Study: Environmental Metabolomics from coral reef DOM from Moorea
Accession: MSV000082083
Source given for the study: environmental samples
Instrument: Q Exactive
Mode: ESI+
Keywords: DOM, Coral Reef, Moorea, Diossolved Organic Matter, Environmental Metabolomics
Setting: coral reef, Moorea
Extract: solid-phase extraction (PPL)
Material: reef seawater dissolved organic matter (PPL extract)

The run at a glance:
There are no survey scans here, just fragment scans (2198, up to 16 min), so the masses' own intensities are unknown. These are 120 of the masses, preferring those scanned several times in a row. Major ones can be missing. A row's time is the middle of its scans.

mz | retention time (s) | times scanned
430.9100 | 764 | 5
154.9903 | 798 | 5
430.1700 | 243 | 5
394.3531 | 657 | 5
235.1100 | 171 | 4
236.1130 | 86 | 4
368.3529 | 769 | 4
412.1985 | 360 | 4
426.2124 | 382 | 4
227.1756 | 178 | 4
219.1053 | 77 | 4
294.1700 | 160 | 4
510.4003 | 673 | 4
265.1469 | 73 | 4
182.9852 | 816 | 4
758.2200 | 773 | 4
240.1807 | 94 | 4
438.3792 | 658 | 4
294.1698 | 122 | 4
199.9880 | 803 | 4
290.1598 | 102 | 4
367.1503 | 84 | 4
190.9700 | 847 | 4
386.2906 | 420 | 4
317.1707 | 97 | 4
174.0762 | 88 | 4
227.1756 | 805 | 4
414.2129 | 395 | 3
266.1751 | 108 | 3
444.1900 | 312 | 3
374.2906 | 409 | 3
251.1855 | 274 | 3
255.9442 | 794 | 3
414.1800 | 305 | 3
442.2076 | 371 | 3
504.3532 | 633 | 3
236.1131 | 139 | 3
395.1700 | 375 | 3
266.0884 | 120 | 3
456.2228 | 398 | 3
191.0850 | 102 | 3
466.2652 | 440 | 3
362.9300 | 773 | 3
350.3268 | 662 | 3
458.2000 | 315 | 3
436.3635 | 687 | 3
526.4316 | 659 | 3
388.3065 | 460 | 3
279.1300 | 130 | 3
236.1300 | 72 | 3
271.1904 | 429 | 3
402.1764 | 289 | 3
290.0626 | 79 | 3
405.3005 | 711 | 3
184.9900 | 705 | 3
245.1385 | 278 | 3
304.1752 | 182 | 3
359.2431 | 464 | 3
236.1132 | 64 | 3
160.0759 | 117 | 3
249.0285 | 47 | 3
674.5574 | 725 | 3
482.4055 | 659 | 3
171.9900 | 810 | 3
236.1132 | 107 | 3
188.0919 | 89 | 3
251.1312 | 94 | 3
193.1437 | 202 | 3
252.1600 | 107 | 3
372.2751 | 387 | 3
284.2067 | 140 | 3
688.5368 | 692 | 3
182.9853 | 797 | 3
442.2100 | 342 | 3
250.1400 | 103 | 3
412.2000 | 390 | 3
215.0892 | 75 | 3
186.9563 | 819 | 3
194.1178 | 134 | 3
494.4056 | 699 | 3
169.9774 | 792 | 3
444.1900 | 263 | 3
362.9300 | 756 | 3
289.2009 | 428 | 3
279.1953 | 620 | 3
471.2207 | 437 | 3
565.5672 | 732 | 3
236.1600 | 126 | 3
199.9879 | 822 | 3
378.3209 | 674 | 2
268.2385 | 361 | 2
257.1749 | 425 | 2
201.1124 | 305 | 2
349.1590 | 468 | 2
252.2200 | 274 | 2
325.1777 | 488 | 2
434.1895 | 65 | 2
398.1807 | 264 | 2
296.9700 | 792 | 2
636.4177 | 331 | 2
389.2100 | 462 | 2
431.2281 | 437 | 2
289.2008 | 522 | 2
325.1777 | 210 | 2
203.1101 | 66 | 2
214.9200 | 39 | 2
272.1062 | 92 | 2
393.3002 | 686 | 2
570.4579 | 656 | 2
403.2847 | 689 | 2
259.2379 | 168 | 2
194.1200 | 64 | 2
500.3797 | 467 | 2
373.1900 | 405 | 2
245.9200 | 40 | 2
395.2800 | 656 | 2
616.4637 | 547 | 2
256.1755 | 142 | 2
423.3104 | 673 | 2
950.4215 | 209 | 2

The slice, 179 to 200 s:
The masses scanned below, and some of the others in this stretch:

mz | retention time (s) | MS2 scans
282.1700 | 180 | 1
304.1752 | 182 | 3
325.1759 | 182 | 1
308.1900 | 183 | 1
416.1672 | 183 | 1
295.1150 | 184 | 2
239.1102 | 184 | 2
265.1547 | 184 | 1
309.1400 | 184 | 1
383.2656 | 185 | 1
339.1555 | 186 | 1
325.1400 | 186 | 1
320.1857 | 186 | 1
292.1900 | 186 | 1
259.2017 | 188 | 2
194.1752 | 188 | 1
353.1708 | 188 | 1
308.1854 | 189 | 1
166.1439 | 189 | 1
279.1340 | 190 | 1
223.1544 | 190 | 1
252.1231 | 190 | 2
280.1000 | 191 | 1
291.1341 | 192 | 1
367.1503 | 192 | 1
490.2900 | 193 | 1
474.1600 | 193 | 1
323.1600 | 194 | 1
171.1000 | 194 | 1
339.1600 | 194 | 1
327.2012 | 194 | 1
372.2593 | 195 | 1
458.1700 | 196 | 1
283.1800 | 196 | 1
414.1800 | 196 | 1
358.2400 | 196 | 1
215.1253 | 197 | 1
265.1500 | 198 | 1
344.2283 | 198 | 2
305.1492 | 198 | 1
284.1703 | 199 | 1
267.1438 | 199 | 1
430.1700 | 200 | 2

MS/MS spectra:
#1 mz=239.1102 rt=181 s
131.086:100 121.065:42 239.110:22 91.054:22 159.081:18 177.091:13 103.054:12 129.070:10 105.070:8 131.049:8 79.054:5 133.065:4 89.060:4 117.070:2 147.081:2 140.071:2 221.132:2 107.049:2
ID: Ion formula C13H19O2S+; adduct and structure open.
Peak assignments:
- m/z 79.054 C6H7+
- m/z 91.054 C7H7+
- m/z 103.054 C8H7+
- m/z 105.070 C8H9+
- m/z 121.065 C8H9O+
- m/z 129.070 C10H9+
- m/z 131.049 C9H7O+
- m/z 131.086 C10H11+
- m/z 159.081 C11H11O+
- m/z 177.091 C11H13O2+ (C2H6S lost)
- m/z 239.110 C13H19O2S+ (precursor)

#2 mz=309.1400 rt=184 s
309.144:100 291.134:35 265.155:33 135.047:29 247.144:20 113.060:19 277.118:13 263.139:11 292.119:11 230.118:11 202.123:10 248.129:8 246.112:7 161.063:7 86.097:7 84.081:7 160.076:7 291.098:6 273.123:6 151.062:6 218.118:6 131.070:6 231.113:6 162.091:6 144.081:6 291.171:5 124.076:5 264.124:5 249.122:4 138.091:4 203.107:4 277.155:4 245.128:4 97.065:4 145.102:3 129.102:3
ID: Likely calcium adduct ion: CaC10H27N3O3S+.

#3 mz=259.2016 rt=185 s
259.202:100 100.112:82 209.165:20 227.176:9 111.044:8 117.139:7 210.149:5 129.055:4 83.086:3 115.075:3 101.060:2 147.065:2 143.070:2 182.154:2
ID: Ion C13H27N2O3+, likely [M+H]+ of C13H26N2O3; structure open. Likely class: Fatty Acyls.
Peak assignments:
- m/z 83.086 C6H11+
- m/z 100.112 C6H14N+
- m/z 111.044 C6H7O2+
- m/z 117.139 C6H17N2+
- m/z 129.055 C6H9O3+
- m/z 209.165 C12H21N2O+
- m/z 210.149 C12H20NO2+
- m/z 227.176 C12H23N2O2+ (CH4O lost)
- m/z 259.202 C13H27N2O3+ (precursor)
Chance of each structure for C13H26N2O3 [M+H]+:
- methyl 6-(6-aminohexylamino)-6-oxohexanoate, COC(=O)CCCCC(=O)NCCCCCCN: 45%
- 7-(6-aminohexylamino)-7-oxoheptanoic acid, NCCCCCCNC(=O)CCCCCC(=O)O: 18%
- none of these: 37%

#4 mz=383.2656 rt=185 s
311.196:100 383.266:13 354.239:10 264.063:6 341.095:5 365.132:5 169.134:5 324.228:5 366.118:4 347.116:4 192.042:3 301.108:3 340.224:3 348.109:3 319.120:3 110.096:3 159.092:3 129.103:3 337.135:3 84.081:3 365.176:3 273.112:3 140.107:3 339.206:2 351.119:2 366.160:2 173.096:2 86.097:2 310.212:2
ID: Ranked ion formulas (unconfirmed): C19H35N4O4+, score 0.22. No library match.

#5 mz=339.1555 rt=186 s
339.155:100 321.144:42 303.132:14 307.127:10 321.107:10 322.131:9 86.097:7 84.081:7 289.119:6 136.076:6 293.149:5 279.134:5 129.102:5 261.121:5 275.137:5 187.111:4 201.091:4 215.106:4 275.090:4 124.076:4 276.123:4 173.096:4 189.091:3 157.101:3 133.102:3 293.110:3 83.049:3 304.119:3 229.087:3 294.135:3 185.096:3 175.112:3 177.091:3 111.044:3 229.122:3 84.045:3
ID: Ion formula C16H23N2O6+; adduct and structure open.
Peak assignments:
- m/z 83.049 C5H7O+
- m/z 84.045 C4H6NO+
- m/z 84.081 C5H10N+
- m/z 86.097 C5H12N+
- m/z 111.044 C6H7O2+
- m/z 124.076 C7H10NO+
- m/z 129.102 C6H13N2O+
- m/z 133.102 C10H13+
- m/z 136.076 C8H10NO+
- m/z 157.101 C12H13+
- m/z 173.096 C12H13O+
- m/z 175.112 C12H15O+
- m/z 177.091 C11H13O2+
- m/z 185.096 C13H13O+
- m/z 187.111 C13H15O+
- m/z 189.091 C12H13O2+
- m/z 201.091 C13H13O2+
- m/z 229.087 C14H13O3+
- m/z 229.122 C15H17O2+
- m/z 276.123 C15H18NO4+ (CH5NO2 lost)
- m/z 279.134 C14H19N2O4+ (C2H4O2 lost)
- m/z 289.119 C15H17N2O4+
- m/z 304.119 C16H18NO5+ (H2O + NH3 lost)
- m/z 321.144 C16H21N2O5+ (H2O lost)
- m/z 339.155 C16H23N2O6+ (precursor)
Chance of each structure for C16H22N2O6 [M+H]+:
- Pyriferine b, C=C1CCC(OC)C(=O)C1=C(O)C1(C)NC(=O)CCC(N)C(=O)O1: 13%
- none of these: 87%

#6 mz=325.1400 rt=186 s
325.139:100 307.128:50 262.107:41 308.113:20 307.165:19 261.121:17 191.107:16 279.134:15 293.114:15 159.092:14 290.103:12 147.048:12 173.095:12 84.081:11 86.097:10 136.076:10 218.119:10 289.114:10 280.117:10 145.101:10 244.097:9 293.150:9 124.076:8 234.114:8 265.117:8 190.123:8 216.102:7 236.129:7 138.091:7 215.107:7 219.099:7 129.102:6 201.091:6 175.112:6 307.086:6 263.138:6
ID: Ion formula C15H21N2O6+; adduct and structure open.
Peak assignments:
- m/z 84.081 C5H10N+
- m/z 86.097 C5H12N+
- m/z 124.076 C7H10NO+
- m/z 129.102 C6H13N2O+
- m/z 136.076 C8H10NO+
- m/z 138.091 C8H12NO+
- m/z 145.101 C11H13+
- m/z 159.092 C10H11N2+
- m/z 173.095 C12H13O+
- m/z 175.112 C12H15O+
- m/z 190.123 C12H16NO+
- m/z 191.107 C12H15O2+
- m/z 201.091 C13H13O2+
- m/z 215.107 C14H15O2+
- m/z 216.102 C13H14NO2+
- m/z 218.119 C13H16NO2+
- m/z 236.129 C13H18NO3+ (C2H3NO3 lost)
- m/z 244.097 C14H14NO3+
- m/z 262.107 C14H16NO4+ (CH5NO2 lost)
- m/z 263.138 C14H19N2O3+ (CH2O3 lost)
- m/z 279.134 C14H19N2O4+ (CH2O2 lost)
- m/z 290.103 C15H16NO5+ (H2O + NH3 lost)
- m/z 293.114 C14H17N2O5+ (CH4O lost)
- m/z 308.113 C15H18NO6+ (NH3 lost)
- m/z 325.139 C15H21N2O6+ (precursor)

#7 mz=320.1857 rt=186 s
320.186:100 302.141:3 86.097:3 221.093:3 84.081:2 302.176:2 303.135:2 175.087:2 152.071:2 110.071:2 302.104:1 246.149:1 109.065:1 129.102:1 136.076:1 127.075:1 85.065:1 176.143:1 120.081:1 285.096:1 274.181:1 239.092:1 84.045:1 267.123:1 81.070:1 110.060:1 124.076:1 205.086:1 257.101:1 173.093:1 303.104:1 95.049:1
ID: Tentative composition C18H26NO4+.
Peak assignments:
- m/z 81.070 C6H9+
- m/z 84.045 C4H6NO+
- m/z 84.081 C5H10N+
- m/z 85.065 C5H9O+
- m/z 86.097 C5H12N+
- m/z 95.049 C6H7O+
- m/z 109.065 C7H9O+
- m/z 110.060 C6H8NO+
- m/z 120.081 C8H10N+
- m/z 124.076 C7H10NO+
- m/z 127.075 C7H11O2+
- m/z 136.076 C8H10NO+
- m/z 152.071 C8H10NO2+
- m/z 176.143 C12H18N+
- m/z 205.086 C12H13O3+
- m/z 246.149 C15H20NO2+ (C3H6O2 lost)
- m/z 302.176 C18H24NO3+ (H2O lost)
- m/z 320.186 C18H26NO4+ (precursor)
Chance of each structure for C18H25NO4 [M+H]+:
- Coronatine, CCC1C=C(C(=O)NC2(C(=O)O)CC2CC)C2CCC(=O)C2C1: 19%
- none of these: 81%

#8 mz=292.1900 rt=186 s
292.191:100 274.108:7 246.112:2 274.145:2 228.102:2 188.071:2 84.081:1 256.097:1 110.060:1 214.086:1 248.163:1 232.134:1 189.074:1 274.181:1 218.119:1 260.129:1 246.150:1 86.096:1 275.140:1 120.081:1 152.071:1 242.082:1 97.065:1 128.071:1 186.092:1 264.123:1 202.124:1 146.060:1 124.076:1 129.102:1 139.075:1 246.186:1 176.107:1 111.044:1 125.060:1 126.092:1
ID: Tentative composition C17H26NO3+.

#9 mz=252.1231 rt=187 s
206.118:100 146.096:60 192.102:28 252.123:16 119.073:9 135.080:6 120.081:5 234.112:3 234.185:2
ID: Ion C13H18NO4+, likely [M+H]+ of C13H17NO4; structure open. Likely class: Carboxylic acids and derivatives.
Peak assignments:
- m/z 120.081 C8H10N+
- m/z 135.080 C9H11O+
- m/z 146.096 C10H12N+
- m/z 192.102 C11H14NO2+ (C2H4O2 lost)
- m/z 206.118 C12H16NO2+ (CH2O2 lost)
- m/z 252.123 C13H18NO4+ (precursor)
Chance of each structure for C13H17NO4 [M+H]+:
- COC(=O)C(C)NC(Cc1ccccc1)C(=O)O (in silico): 10%
- 1-methyl hydrogen 3-phenyl-2(s),2'(s)-iminodipropionate, COC(=O)C(Cc1ccccc1)NC(C)C(=O)O: 8%
- CC(CC(=O)O)NC(Cc1ccccc1)C(=O)O (in silico): 4%
- none of these: 78%

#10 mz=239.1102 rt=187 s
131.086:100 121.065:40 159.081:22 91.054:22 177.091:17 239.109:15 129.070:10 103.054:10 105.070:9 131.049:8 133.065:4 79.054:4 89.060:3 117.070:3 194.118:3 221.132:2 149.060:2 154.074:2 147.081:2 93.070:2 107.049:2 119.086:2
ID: Ion formula C13H19O2S+; adduct and structure open.
Peak assignments:
- m/z 91.054 C7H7+
- m/z 103.054 C8H7+
- m/z 105.070 C8H9+
- m/z 121.065 C8H9O+
- m/z 129.070 C10H9+
- m/z 131.049 C9H7O+
- m/z 131.086 C10H11+
- m/z 133.065 C9H9O+
- m/z 159.081 C11H11O+
- m/z 177.091 C11H13O2+ (C2H6S lost)
- m/z 239.109 C13H19O2S+ (precursor)

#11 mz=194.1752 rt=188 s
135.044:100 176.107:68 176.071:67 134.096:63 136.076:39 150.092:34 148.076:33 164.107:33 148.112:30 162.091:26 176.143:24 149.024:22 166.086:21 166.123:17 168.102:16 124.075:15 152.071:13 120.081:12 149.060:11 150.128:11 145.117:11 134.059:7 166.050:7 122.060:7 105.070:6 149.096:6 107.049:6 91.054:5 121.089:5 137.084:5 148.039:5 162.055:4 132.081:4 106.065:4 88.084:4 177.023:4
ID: No formula scored well. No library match.

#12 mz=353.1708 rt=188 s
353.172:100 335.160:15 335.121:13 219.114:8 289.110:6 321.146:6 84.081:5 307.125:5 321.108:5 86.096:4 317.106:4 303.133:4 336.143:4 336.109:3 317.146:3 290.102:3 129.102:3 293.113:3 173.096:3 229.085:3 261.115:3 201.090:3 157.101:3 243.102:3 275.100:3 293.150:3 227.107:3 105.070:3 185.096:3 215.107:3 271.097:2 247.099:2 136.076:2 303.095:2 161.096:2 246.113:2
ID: Losses from the precursor: NH3 to 336.143, H2O to 335.160, CH4O to 321.146, C2H4O2 to 293.150. Low-mass fragments fit 157.101 C12H13+, 136.076 C8H10NO+, 129.102 C6H13N2O+, 105.070 C8H9+, 86.096 C5H12N+, 84.081 C5H10N+. Often a marker: 136.076 (tyrosine immonium), 86.096 (leucine or isoleucine immonium), 84.081 (lysine or pipecolate immonium); isomers are possible. No formula scored well. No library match.

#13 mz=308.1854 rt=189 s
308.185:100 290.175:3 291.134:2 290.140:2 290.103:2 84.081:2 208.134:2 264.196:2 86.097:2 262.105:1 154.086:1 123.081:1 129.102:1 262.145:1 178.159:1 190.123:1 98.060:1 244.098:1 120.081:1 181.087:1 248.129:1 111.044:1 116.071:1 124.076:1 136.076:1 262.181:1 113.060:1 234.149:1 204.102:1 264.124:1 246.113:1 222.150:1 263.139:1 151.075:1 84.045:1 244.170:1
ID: Tentative composition C17H26NO4+.
Peak assignments:
- m/z 84.045 C4H6NO+
- m/z 84.081 C5H10N+
- m/z 86.097 C5H12N+
- m/z 98.060 C5H8NO+
- m/z 111.044 C6H7O2+
- m/z 113.060 C6H9O2+
- m/z 116.071 C5H10NO2+
- m/z 120.081 C8H10N+
- m/z 123.081 C8H11O+
- m/z 124.076 C7H10NO+
- m/z 136.076 C8H10NO+
- m/z 151.075 C9H11O2+
- m/z 154.086 C8H12NO2+
- m/z 178.159 C12H20N+
- m/z 181.087 C10H13O3+
- m/z 190.123 C12H16NO+
- m/z 204.102 C12H14NO2+
- m/z 208.134 C12H18NO2+
- m/z 234.149 C14H20NO2+ (C3H6O2 lost)
- m/z 244.170 C16H22NO+ (CH2O2 + H2O lost)
- m/z 246.113 C14H16NO3+
- m/z 248.129 C14H18NO3+ (C3H8O lost)
- m/z 262.181 C16H24NO2+ (CH2O2 lost)
- m/z 264.196 C16H26NO2+ (CO2 lost)
- m/z 290.175 C17H24NO3+ (H2O lost)
- m/z 308.185 C17H26NO4+ (precursor)

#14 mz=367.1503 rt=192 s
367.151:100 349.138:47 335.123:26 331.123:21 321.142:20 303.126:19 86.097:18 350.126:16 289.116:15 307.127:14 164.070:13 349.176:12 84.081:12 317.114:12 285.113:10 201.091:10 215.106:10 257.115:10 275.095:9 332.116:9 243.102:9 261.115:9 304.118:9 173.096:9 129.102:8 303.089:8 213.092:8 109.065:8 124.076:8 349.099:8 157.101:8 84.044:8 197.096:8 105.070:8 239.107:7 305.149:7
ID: Ion C17H23N2O7+, likely [M+H]+ of C17H22N2O7; structure open. A better scan would help confirm this.
Peak assignments:
- m/z 84.044 C4H6NO+
- m/z 84.081 C5H10N+
- m/z 86.097 C5H12N+
- m/z 105.070 C8H9+
- m/z 109.065 C7H9O+
- m/z 124.076 C7H10NO+
- m/z 129.102 C6H13N2O+
- m/z 157.101 C12H13+
- m/z 164.070 C9H10NO2+
- m/z 173.096 C12H13O+
- m/z 197.096 C14H13O+
- m/z 201.091 C13H13O2+
- m/z 213.092 C14H13O2+
- m/z 215.106 C14H15O2+
- m/z 239.107 C16H15O2+
- m/z 243.102 C15H15O3+
- m/z 289.116 C12H19NO7+•
- m/z 304.118 C16H18NO5+ (CH5NO2 lost)
- m/z 305.149 C16H21N2O4+ (CH2O3 lost)
- m/z 317.114 C16H17N2O5+
- m/z 335.123 C16H19N2O6+ (CH4O lost)
- m/z 367.151 C17H23N2O7+ (precursor)

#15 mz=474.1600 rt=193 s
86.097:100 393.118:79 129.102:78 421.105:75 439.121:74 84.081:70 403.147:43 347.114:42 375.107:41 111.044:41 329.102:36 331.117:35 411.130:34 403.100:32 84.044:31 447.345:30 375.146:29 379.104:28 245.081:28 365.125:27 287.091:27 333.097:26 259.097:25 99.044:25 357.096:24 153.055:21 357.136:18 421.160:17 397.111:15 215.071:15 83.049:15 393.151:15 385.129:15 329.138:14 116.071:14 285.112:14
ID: Tentative composition C20H28NO12+.
Peak assignments:
- m/z 83.049 C5H7O+
- m/z 84.044 C4H6NO+
- m/z 84.081 C5H10N+
- m/z 86.097 C5H12N+
- m/z 99.044 C5H7O2+
- m/z 111.044 C6H7O2+
- m/z 116.071 C5H10NO2+
- m/z 153.055 C8H9O3+
- m/z 215.071 C13H11O3+
- m/z 245.081 C14H13O4+
- m/z 259.097 C15H15O4+
- m/z 285.112 C17H17O4+
- m/z 329.102 C18H17O6+
- m/z 329.138 C19H21O5+
- m/z 331.117 C18H19O6+
- m/z 333.097 C17H17O7+
- m/z 365.125 C18H21O8+
- m/z 375.107 C19H19O8+
- m/z 379.104 C18H19O9+
- m/z 393.118 C19H21O9+
- m/z 403.147 C17H25NO10+•
- m/z 411.130 C19H23O10+ (CH5NO2 lost)
- m/z 421.160 C17H27NO11+•

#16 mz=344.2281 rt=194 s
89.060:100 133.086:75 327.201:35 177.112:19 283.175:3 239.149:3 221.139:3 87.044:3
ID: C14H30O8, seen as [M+NH4]+; assigned to heptaethylene glycol, OCCOCCOCCOCCOCCOCCOCCO.
Peak assignments:
- m/z 89.060 C4H9O2+
- m/z 133.086 C6H13O3+
- m/z 177.112 C8H17O4+
- m/z 327.201 C14H31O8+ (NH3 lost)
Chance of each structure for C14H30O8 [M+NH4]+:
- heptaethylene glycol, OCCOCCOCCOCCOCCOCCOCCO: 96%
- none of these: 4%

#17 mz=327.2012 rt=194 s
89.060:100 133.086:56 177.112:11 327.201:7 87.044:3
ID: Comes out with scan 16, and together they fit one molecule, C14H30O8, as [M+NH4]+ there and [M+H]+ here. That would make the ion C14H31O8+.
Peak assignments:
- m/z 89.060 C4H9O2+
- m/z 133.086 C6H13O3+
- m/z 177.112 C8H17O4+
- m/z 327.201 C14H31O8+ (precursor)

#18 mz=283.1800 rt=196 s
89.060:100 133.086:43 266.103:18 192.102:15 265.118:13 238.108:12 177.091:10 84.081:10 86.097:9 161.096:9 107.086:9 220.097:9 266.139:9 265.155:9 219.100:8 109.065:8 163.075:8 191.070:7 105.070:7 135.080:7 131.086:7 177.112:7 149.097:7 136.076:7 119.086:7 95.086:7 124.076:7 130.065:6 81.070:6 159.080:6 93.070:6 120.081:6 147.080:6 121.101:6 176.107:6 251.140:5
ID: Low-mass fragments fit 149.097 C10H13O+, 136.076 C8H10NO+, 135.080 C9H11O+, 133.086 C6H13O3+, 131.086 C10H11+, 130.065 C9H8N+, 124.076 C7H10NO+, 121.101 C9H13+, 120.081 C8H10N+, 119.086 C9H11+, 109.065 C7H9O+, 107.086 C8H11+, 105.070 C8H9+, 95.086 C7H11+, 93.070 C7H9+, 89.060 C4H9O2+, 86.097 C5H12N+, 84.081 C5H10N+, 81.070 C6H9+. Often a marker: 133.086 (polyethylene glycol unit), 89.060 (polyethylene glycol unit); isomers are possible. Ranked ion formulas (unconfirmed): C10H27N4O3S+, score 0.08. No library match.

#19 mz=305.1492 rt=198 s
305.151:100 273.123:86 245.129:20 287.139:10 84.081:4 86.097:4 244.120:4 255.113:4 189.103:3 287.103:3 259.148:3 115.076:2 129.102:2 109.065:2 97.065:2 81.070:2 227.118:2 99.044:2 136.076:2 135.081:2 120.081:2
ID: Ion C16H21N2O4+, likely [M+H]+ of C16H20N2O4; structure open.
Peak assignments:
- m/z 84.081 C5H10N+
- m/z 86.097 C5H12N+
- m/z 189.103 C11H13N2O+
- m/z 245.129 C14H17N2O2+ (C2H4O2 lost)
- m/z 255.113 C15H15N2O2+
- m/z 273.123 C15H17N2O3+ (CH4O lost)
- m/z 287.139 C16H19N2O3+ (H2O lost)
- m/z 305.151 C16H21N2O4+ (precursor)
Chance of each structure for C16H20N2O4 [M+H]+:
- Tomaymycin, CC=C1CC2C(OC)Nc3cc(O)c(OC)cc3C(=O)N2C1: 21%
- none of these: 79%

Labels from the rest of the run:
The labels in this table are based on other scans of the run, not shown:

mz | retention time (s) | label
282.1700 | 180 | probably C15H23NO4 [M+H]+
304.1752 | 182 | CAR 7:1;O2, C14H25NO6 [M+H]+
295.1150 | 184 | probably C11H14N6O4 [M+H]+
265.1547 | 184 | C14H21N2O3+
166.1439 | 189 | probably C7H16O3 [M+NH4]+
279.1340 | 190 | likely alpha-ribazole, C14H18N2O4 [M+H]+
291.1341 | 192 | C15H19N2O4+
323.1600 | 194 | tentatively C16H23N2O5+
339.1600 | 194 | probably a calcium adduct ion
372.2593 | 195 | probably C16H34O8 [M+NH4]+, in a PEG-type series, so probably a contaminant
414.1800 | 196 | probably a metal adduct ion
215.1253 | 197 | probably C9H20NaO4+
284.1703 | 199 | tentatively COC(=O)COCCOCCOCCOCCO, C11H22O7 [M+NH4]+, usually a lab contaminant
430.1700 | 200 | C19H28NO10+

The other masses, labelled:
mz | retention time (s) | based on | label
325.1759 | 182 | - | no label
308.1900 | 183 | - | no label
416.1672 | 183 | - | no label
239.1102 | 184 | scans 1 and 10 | C13H19O2S+
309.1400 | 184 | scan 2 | probably a calcium adduct ion
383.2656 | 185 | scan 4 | no label
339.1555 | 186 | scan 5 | C16H23N2O6+
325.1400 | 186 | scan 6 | C15H21N2O6+
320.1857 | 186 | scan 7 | tentatively C18H26NO4+
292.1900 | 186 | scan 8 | tentatively C17H26NO3+
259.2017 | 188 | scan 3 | probably C13H26N2O3 [M+H]+
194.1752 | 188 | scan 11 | no label
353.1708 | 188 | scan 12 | no label
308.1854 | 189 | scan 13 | tentatively C17H26NO4+
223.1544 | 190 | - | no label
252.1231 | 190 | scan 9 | probably C13H17NO4 [M+H]+
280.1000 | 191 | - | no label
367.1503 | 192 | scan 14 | probably C17H22N2O7 [M+H]+
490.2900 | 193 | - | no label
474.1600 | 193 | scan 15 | tentatively C20H28NO12+
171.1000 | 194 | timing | probably [M+Na]+ of the molecule that gives 166.1439 (C7H16O3)
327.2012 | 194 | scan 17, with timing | probably [M+H]+ of the molecule that gives 344.2283 (heptaethylene glycol), usually a lab contaminant
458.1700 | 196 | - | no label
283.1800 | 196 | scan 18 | no label
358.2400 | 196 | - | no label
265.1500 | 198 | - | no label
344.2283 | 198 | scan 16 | heptaethylene glycol, C14H30O8 [M+NH4]+, usually a lab contaminant
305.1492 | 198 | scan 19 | probably C16H20N2O4 [M+H]+
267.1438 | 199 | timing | probably [M+H]+ of the molecule that gives 284.1703 (tentatively COC(=O)COCCOCCOCCOCCO), usually a lab contaminant

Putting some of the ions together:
- At 189 s, 2 masses probably come from one molecule, C7H16O3: 166.1439 [M+NH4]+ and 171.1000 [M+Na]+.
- At 198 s, 2 masses probably come from one molecule, heptaethylene glycol (C14H30O8), usually a lab contaminant: 344.2283 [M+NH4]+ and 327.2012 [M+H]+.
- At 199 s, 2 masses probably come from one molecule, tentatively COC(=O)COCCOCCOCCOCCO (C11H22O7), usually a lab contaminant: 284.1703 [M+NH4]+ and 267.1438 [M+H]+.